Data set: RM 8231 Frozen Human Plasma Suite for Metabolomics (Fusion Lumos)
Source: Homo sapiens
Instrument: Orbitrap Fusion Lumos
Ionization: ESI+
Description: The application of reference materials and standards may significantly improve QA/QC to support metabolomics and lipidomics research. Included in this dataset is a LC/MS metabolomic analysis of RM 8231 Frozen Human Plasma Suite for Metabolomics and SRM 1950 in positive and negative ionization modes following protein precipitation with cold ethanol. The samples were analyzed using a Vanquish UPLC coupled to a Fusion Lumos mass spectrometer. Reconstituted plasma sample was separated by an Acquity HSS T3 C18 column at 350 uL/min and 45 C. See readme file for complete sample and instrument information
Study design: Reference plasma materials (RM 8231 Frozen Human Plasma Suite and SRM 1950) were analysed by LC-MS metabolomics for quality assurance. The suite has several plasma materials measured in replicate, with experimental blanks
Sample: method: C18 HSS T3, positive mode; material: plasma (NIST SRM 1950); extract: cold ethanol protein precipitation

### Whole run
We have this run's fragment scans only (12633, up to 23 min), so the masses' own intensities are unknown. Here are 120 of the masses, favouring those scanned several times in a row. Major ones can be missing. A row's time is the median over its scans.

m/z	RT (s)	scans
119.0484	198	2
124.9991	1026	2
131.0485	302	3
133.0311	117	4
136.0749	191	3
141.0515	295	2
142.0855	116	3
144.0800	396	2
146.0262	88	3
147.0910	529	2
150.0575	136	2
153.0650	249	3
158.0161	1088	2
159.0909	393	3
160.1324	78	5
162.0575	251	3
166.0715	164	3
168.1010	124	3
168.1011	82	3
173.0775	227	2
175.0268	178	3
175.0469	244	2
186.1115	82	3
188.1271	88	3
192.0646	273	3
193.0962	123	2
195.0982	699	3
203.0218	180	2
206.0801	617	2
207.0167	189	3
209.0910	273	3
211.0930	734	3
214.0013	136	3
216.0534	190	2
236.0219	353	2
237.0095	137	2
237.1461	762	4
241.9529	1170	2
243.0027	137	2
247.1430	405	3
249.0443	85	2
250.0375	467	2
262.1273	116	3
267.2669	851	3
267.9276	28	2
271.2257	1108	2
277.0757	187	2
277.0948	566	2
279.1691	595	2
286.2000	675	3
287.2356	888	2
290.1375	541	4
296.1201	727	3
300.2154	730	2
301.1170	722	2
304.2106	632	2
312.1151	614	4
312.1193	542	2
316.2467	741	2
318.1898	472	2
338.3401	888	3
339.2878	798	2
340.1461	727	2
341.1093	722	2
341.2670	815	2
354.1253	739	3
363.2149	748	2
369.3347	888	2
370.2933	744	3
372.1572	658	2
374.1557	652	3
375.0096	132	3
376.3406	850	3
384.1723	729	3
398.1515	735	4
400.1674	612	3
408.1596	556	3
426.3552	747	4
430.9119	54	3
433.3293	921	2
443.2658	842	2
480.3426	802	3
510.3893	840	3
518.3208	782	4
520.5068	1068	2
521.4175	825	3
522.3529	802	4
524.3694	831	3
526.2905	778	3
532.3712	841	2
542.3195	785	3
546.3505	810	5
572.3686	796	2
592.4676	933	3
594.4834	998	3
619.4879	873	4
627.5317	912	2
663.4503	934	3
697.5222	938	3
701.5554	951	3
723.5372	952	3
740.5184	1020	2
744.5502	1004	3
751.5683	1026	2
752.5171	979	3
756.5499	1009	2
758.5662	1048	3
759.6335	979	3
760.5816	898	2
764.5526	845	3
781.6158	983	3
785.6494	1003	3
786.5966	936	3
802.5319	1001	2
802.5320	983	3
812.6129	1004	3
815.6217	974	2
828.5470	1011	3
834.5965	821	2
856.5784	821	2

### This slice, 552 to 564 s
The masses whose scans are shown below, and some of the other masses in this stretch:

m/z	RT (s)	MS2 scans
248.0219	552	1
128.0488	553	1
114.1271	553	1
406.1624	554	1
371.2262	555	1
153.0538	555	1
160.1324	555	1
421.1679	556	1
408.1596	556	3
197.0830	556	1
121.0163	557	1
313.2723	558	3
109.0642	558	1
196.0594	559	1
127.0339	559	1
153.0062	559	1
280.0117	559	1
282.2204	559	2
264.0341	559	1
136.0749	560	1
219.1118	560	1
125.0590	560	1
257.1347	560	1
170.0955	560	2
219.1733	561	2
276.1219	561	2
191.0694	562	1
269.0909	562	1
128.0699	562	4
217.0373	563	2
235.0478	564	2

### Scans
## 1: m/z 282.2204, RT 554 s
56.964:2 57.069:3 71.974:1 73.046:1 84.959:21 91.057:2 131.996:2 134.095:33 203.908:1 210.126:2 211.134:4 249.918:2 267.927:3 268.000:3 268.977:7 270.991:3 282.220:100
Composition C20H28N+; not identified further. Class: Benzene and substituted derivatives.
Possible structures for C20H27N [M+H]+ (probability): N-phenyl-4-(2,4,4-trimethylpentan-2-yl)aniline, CC(C)(C)CC(C)(C)c1ccc(Nc2ccccc2)cc1 15%; DBDPA, CC(C)(C)c1ccc(Nc2ccc(C(C)(C)C)cc2)cc1 4%; not listed 81%
Fragment ions: 57.069: C4H9+; 134.095: C9H12N+; 210.126: C15H16N+ (C5H12 lost); 211.134: C15H17N+•; 282.220: C20H28N+ (precursor)

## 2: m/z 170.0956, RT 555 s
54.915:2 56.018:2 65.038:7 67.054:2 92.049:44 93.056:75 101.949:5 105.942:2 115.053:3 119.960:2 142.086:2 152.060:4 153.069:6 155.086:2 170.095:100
Composition C12H12N+; not identified further. Class: Benzene and substituted derivatives.
Fragment ions: 65.038: C5H5+; 92.049: C6H6N+ (C6H6 lost); 93.056: C6H7N+•; 153.069: C12H9+ (NH3 lost); 170.095: C12H12N+ (precursor)

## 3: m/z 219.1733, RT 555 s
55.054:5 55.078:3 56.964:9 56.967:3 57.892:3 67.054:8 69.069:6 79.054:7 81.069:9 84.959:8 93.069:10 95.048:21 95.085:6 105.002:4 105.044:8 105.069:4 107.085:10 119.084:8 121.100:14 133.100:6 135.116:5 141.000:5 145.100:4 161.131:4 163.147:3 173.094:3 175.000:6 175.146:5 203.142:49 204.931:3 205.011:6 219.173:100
Composition C15H23O+; not identified further.
Possible structures for C15H24O2 [M+H-H2O]+ (probability): 3,5-Di-tert-butyl-4-hydroxybenzyl alcohol, CC(C)(C)c1cc(CO)cc(C(C)(C)C)c1O 28%; not listed 72%
Fragment ions: 55.054: C4H7+; 67.054: C5H7+; 69.069: C5H9+; 79.054: C6H7+; 81.069: C6H9+; 93.069: C7H9+; 95.048: C6H7O+; 95.085: C7H11+; 105.069: C8H9+; 107.085: C8H11+; 119.084: C9H11+; 121.100: C9H13+ (C6H10O lost); 133.100: C10H13+ (C5H10O lost); 135.116: C10H15+ (C5H8O lost); 145.100: C11H13+ (C4H10O lost); 161.131: C12H17+ (C3H6O lost); 163.147: C12H19+ (C3H4O lost); 175.146: C13H19+ (C2H4O lost); 203.142: C14H19O+ (CH4 lost); 219.173: C15H23O+ (precursor)

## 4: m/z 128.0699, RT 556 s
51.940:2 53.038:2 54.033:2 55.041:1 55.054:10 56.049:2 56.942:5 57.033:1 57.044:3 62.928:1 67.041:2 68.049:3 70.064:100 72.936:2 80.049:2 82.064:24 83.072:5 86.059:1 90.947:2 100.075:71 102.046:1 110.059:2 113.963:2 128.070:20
Composition C6H10NO2+; not identified further.
Possible structures (probability): 5,6,7,7a-tetrahydro-3H-pyrrolo[1,2-c][1,3]oxazol-1-one, O=C1OCN2CCCC12 as [M+H]+ 12%; 1-(hydroxymethyl)pyrrolidine-2-carboxylic acid, O=C(O)C1CCCN1CO as [M+H-H2O]+ 8%; not listed 80%
Fragment ions: 55.054: C4H7+ (C2H3NO2 lost); 70.064: C4H8N+ (C2H2O2 lost); 82.064: C5H8N+ (CH2O2 lost); 100.075: C5H10NO+ (CO lost); 128.070: C6H10NO2+ (precursor)

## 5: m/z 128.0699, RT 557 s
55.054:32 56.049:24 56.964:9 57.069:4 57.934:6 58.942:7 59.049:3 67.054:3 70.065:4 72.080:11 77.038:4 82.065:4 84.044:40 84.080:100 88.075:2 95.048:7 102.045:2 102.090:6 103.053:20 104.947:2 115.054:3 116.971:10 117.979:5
Composition C6H10NO2+; not identified further.
Fragment ions: 55.054: C4H7+ (C2H3NO2 lost); 56.049: C3H6N+ (C3H4O2 lost); 57.069: C4H9+ (C2HNO2 lost); 70.065: C4H8N+ (C2H2O2 lost); 72.080: C4H10N+ (C2O2 lost); 82.065: C5H8N+ (CH2O2 lost); 84.044: C4H6NO+ (C2H4O lost); 84.080: C5H10N+ (CO2 lost)

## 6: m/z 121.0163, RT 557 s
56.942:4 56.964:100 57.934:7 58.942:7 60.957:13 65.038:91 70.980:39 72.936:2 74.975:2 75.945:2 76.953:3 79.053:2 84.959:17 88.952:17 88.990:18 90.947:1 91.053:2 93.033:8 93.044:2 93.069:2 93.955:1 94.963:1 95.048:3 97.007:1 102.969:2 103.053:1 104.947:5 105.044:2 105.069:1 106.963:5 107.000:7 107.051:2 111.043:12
Reads as calcium adduct ion (CaC2H9O3+).

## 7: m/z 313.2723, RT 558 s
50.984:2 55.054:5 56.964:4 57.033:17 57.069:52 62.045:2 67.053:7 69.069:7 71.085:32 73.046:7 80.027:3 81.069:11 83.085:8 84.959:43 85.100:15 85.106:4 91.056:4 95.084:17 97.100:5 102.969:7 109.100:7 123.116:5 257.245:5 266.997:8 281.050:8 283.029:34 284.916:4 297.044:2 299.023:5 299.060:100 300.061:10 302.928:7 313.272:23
Composition C19H37O3+; not identified further. A better scan would help confirm this. Much of the strong signal is not assigned to this ion.

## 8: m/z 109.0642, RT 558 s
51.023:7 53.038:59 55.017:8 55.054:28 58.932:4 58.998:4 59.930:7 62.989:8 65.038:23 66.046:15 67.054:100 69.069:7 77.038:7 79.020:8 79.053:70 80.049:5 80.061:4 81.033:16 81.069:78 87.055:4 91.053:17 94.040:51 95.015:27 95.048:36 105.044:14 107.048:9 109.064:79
Likely formula C7H8O ([M+H]+, ion C7H9O+).
Fragment ions: 51.023: C4H3+ (C3H6O lost); 53.038: C4H5+ (C3H4O lost); 55.017: C3H3O+ (C4H6 lost); 55.054: C4H7+ (C3H2O lost); 65.038: C5H5+ (C2H4O lost); 67.054: C5H7+ (C2H2O lost); 77.038: C6H5+ (CH4O lost); 79.053: C6H7+ (CH2O lost); 81.033: C5H5O+ (C2H4 lost); 81.069: C6H9+ (CO lost); 91.053: C7H7+ (H2O lost); 94.040: C6H6O+•; 95.048: C6H7O+ (CH2 lost); 109.064: C7H9O+ (precursor)

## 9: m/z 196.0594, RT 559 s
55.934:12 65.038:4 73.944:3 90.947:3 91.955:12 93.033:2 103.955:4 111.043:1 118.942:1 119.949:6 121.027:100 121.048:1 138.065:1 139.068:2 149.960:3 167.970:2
Composition C9H10NO4+; not identified further.
Fragment ions: 121.027: C7H5O2+ (C2H5NO2 lost)

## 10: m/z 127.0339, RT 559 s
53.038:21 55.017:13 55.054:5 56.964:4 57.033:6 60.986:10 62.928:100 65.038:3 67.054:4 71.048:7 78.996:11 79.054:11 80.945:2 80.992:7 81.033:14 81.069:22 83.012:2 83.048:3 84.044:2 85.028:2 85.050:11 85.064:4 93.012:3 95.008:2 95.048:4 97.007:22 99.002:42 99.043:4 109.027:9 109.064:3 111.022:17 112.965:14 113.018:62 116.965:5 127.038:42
Losses from the precursor: C2H4 to 99.002. Fragments with one fitting formula: 53.038 C4H5+. Formula: undetermined. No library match.

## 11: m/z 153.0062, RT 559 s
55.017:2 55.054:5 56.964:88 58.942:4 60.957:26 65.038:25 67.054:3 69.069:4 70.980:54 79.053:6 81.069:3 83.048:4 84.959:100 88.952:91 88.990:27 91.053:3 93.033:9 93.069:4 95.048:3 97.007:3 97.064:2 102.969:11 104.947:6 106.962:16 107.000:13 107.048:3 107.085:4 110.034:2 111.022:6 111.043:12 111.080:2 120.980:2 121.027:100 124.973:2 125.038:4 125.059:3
Losses from the precursor: CH2O2 to 107.000, CH2O2 + H2O to 88.990. Formula: undetermined. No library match.

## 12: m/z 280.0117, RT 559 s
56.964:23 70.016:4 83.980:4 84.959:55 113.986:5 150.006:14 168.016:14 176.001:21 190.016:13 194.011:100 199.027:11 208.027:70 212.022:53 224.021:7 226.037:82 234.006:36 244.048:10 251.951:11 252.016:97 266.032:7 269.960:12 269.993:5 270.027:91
Reads as calcium adduct ion (CaC10H10NO6+).

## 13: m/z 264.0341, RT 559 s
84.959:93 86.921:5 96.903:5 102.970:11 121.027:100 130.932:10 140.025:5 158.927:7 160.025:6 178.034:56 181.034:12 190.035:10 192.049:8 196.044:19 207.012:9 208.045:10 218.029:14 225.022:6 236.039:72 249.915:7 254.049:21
Losses from the precursor: CO to 236.039, CH2O2 to 218.029, C3H2O3 to 178.034. Formula: undetermined. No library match.

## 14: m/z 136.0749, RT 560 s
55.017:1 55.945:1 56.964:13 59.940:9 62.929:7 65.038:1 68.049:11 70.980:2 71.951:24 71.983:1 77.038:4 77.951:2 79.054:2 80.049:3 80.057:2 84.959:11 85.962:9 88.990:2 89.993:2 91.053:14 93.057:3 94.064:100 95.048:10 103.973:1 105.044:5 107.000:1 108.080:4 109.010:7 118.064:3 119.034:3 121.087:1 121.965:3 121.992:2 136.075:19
Composition C8H10NO+; not identified further.
Fragment ions: 68.049: C4H6N+ (C4H4O lost); 91.053: C7H7+ (CH3NO lost); 94.064: C6H8N+ (C2H2O lost); 95.048: C6H7O+ (C2H3N lost); 136.075: C8H10NO+ (precursor)

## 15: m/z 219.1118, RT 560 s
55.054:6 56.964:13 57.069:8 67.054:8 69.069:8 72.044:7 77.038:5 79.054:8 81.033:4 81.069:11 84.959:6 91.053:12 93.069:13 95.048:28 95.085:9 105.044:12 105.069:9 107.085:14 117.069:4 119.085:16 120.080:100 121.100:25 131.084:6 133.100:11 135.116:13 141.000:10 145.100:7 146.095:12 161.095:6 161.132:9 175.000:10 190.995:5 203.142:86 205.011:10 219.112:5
Ion formula probably C12H15N2O2+. Another ion of the same compound would help confirm this.
Fragment ions: 55.054: C4H7+; 57.069: C4H9+; 67.054: C5H7+; 69.069: C5H9+; 72.044: C3H6NO+; 77.038: C6H5+; 79.054: C6H7+; 81.033: C5H5O+; 81.069: C6H9+; 91.053: C7H7+; 93.069: C7H9+; 95.048: C6H7O+; 95.085: C7H11+; 105.044: C6H5N2+; 105.069: C8H9+; 107.085: C8H11+; 119.085: C9H11+; 120.080: C8H10N+ (C4H5NO2 lost); 121.100: C9H13+ (C3H2N2O2 lost); 131.084: C10H11+ (C2H4N2O2 lost); 133.100: C10H13+ (C2H2N2O2 lost); 135.116: C10H15+ (C2N2O2 lost); 145.100: C11H13+ (CH2N2O2 lost); 146.095: C10H12N+ (C2H3NO2 lost); 161.095: C11H13O+ (CH2N2O lost); 219.112: C12H15N2O2+ (precursor)

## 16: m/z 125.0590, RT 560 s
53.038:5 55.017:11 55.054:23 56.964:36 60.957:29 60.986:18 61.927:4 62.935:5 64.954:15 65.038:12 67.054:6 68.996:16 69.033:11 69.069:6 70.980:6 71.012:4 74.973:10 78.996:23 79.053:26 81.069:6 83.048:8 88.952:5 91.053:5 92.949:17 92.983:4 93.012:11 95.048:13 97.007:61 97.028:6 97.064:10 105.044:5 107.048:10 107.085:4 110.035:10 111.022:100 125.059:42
Likely formula C7H8O2 ([M+H]+, ion C7H9O2+). Much of the strong signal is not assigned to this ion.

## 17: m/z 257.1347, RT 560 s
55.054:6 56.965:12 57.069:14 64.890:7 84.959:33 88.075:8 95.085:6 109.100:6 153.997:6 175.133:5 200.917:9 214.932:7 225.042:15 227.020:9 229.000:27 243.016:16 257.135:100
Fragments with one fitting formula: 95.085 C7H11+, 88.075 C4H10NO+, 57.069 C4H9+, 55.054 C4H7+. Formula: undetermined. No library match.

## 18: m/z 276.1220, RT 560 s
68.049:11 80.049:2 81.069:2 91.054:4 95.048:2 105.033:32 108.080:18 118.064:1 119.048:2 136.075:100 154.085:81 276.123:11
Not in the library, but it fragments like Norcocaine (COC(=O)C1C2CCC(CC1OC(=O)c1ccccc1)N2) offset by -14.0157 = -CH2. Likely C15H17NO4, observed as [M+H]+. Probably one CH2 fewer (demethylated form or lower homolog); the site is not known. The link is tentative.
Fragment ions: 68.049: C4H6N+; 80.049: C5H6N+; 91.054: C7H7+; 105.033: C7H5O+; 108.080: C7H10N+; 119.048: C8H7O+; 136.075: C8H10NO+; 154.085: C8H12NO2+; 276.123: C15H18NO4+ (precursor)

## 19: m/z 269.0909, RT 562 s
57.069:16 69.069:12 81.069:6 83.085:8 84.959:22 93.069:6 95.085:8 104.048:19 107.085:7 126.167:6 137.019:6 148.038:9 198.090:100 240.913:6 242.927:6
Composition C15H13N2O3+; not identified further. Class: Azolidines.
Fragment ions: 93.069: C7H9+; 104.048: C7H6N+; 148.038: C8H6NO2+; 198.090: C13H12NO+ (C2HNO2 lost)

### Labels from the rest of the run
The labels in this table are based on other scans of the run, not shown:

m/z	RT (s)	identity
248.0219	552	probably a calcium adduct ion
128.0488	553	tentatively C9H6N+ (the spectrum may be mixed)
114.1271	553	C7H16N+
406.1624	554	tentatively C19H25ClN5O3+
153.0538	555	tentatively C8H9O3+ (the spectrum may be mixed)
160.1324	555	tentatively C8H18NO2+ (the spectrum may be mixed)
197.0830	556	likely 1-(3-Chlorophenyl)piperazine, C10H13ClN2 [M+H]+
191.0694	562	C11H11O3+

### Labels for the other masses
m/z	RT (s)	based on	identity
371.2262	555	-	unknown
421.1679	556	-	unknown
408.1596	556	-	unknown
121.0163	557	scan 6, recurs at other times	probably a calcium adduct ion (perhaps background, or a peak's tail)
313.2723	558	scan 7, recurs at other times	probably C19H37O3+ (the spectrum may be mixed) (perhaps background, or a peak's tail)
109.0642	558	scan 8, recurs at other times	probably C7H8O [M+H]+ (perhaps background, or a peak's tail)
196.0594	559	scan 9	C9H10NO4+
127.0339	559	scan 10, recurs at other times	unknown (perhaps background, or a peak's tail)
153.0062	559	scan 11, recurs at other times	unknown (perhaps background, or a peak's tail)
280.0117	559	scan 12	probably a calcium adduct ion
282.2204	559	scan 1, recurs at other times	C20H28N+ (perhaps background, or a peak's tail)
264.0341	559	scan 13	unknown
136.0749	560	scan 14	C8H10NO+
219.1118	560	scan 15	tentatively C12H15N2O2+
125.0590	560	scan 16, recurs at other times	probably C7H8O2 [M+H]+ (the spectrum may be mixed) (perhaps background, or a peak's tail)
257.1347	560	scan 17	unknown
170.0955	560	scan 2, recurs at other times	C12H12N+ (perhaps background, or a peak's tail)
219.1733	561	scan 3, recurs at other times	C15H23O+ (perhaps background, or a peak's tail)
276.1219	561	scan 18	probably C15H17NO4 [M+H]+
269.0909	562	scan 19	C15H13N2O3+
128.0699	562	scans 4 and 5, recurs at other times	C6H10NO2+ (perhaps background, or a peak's tail)
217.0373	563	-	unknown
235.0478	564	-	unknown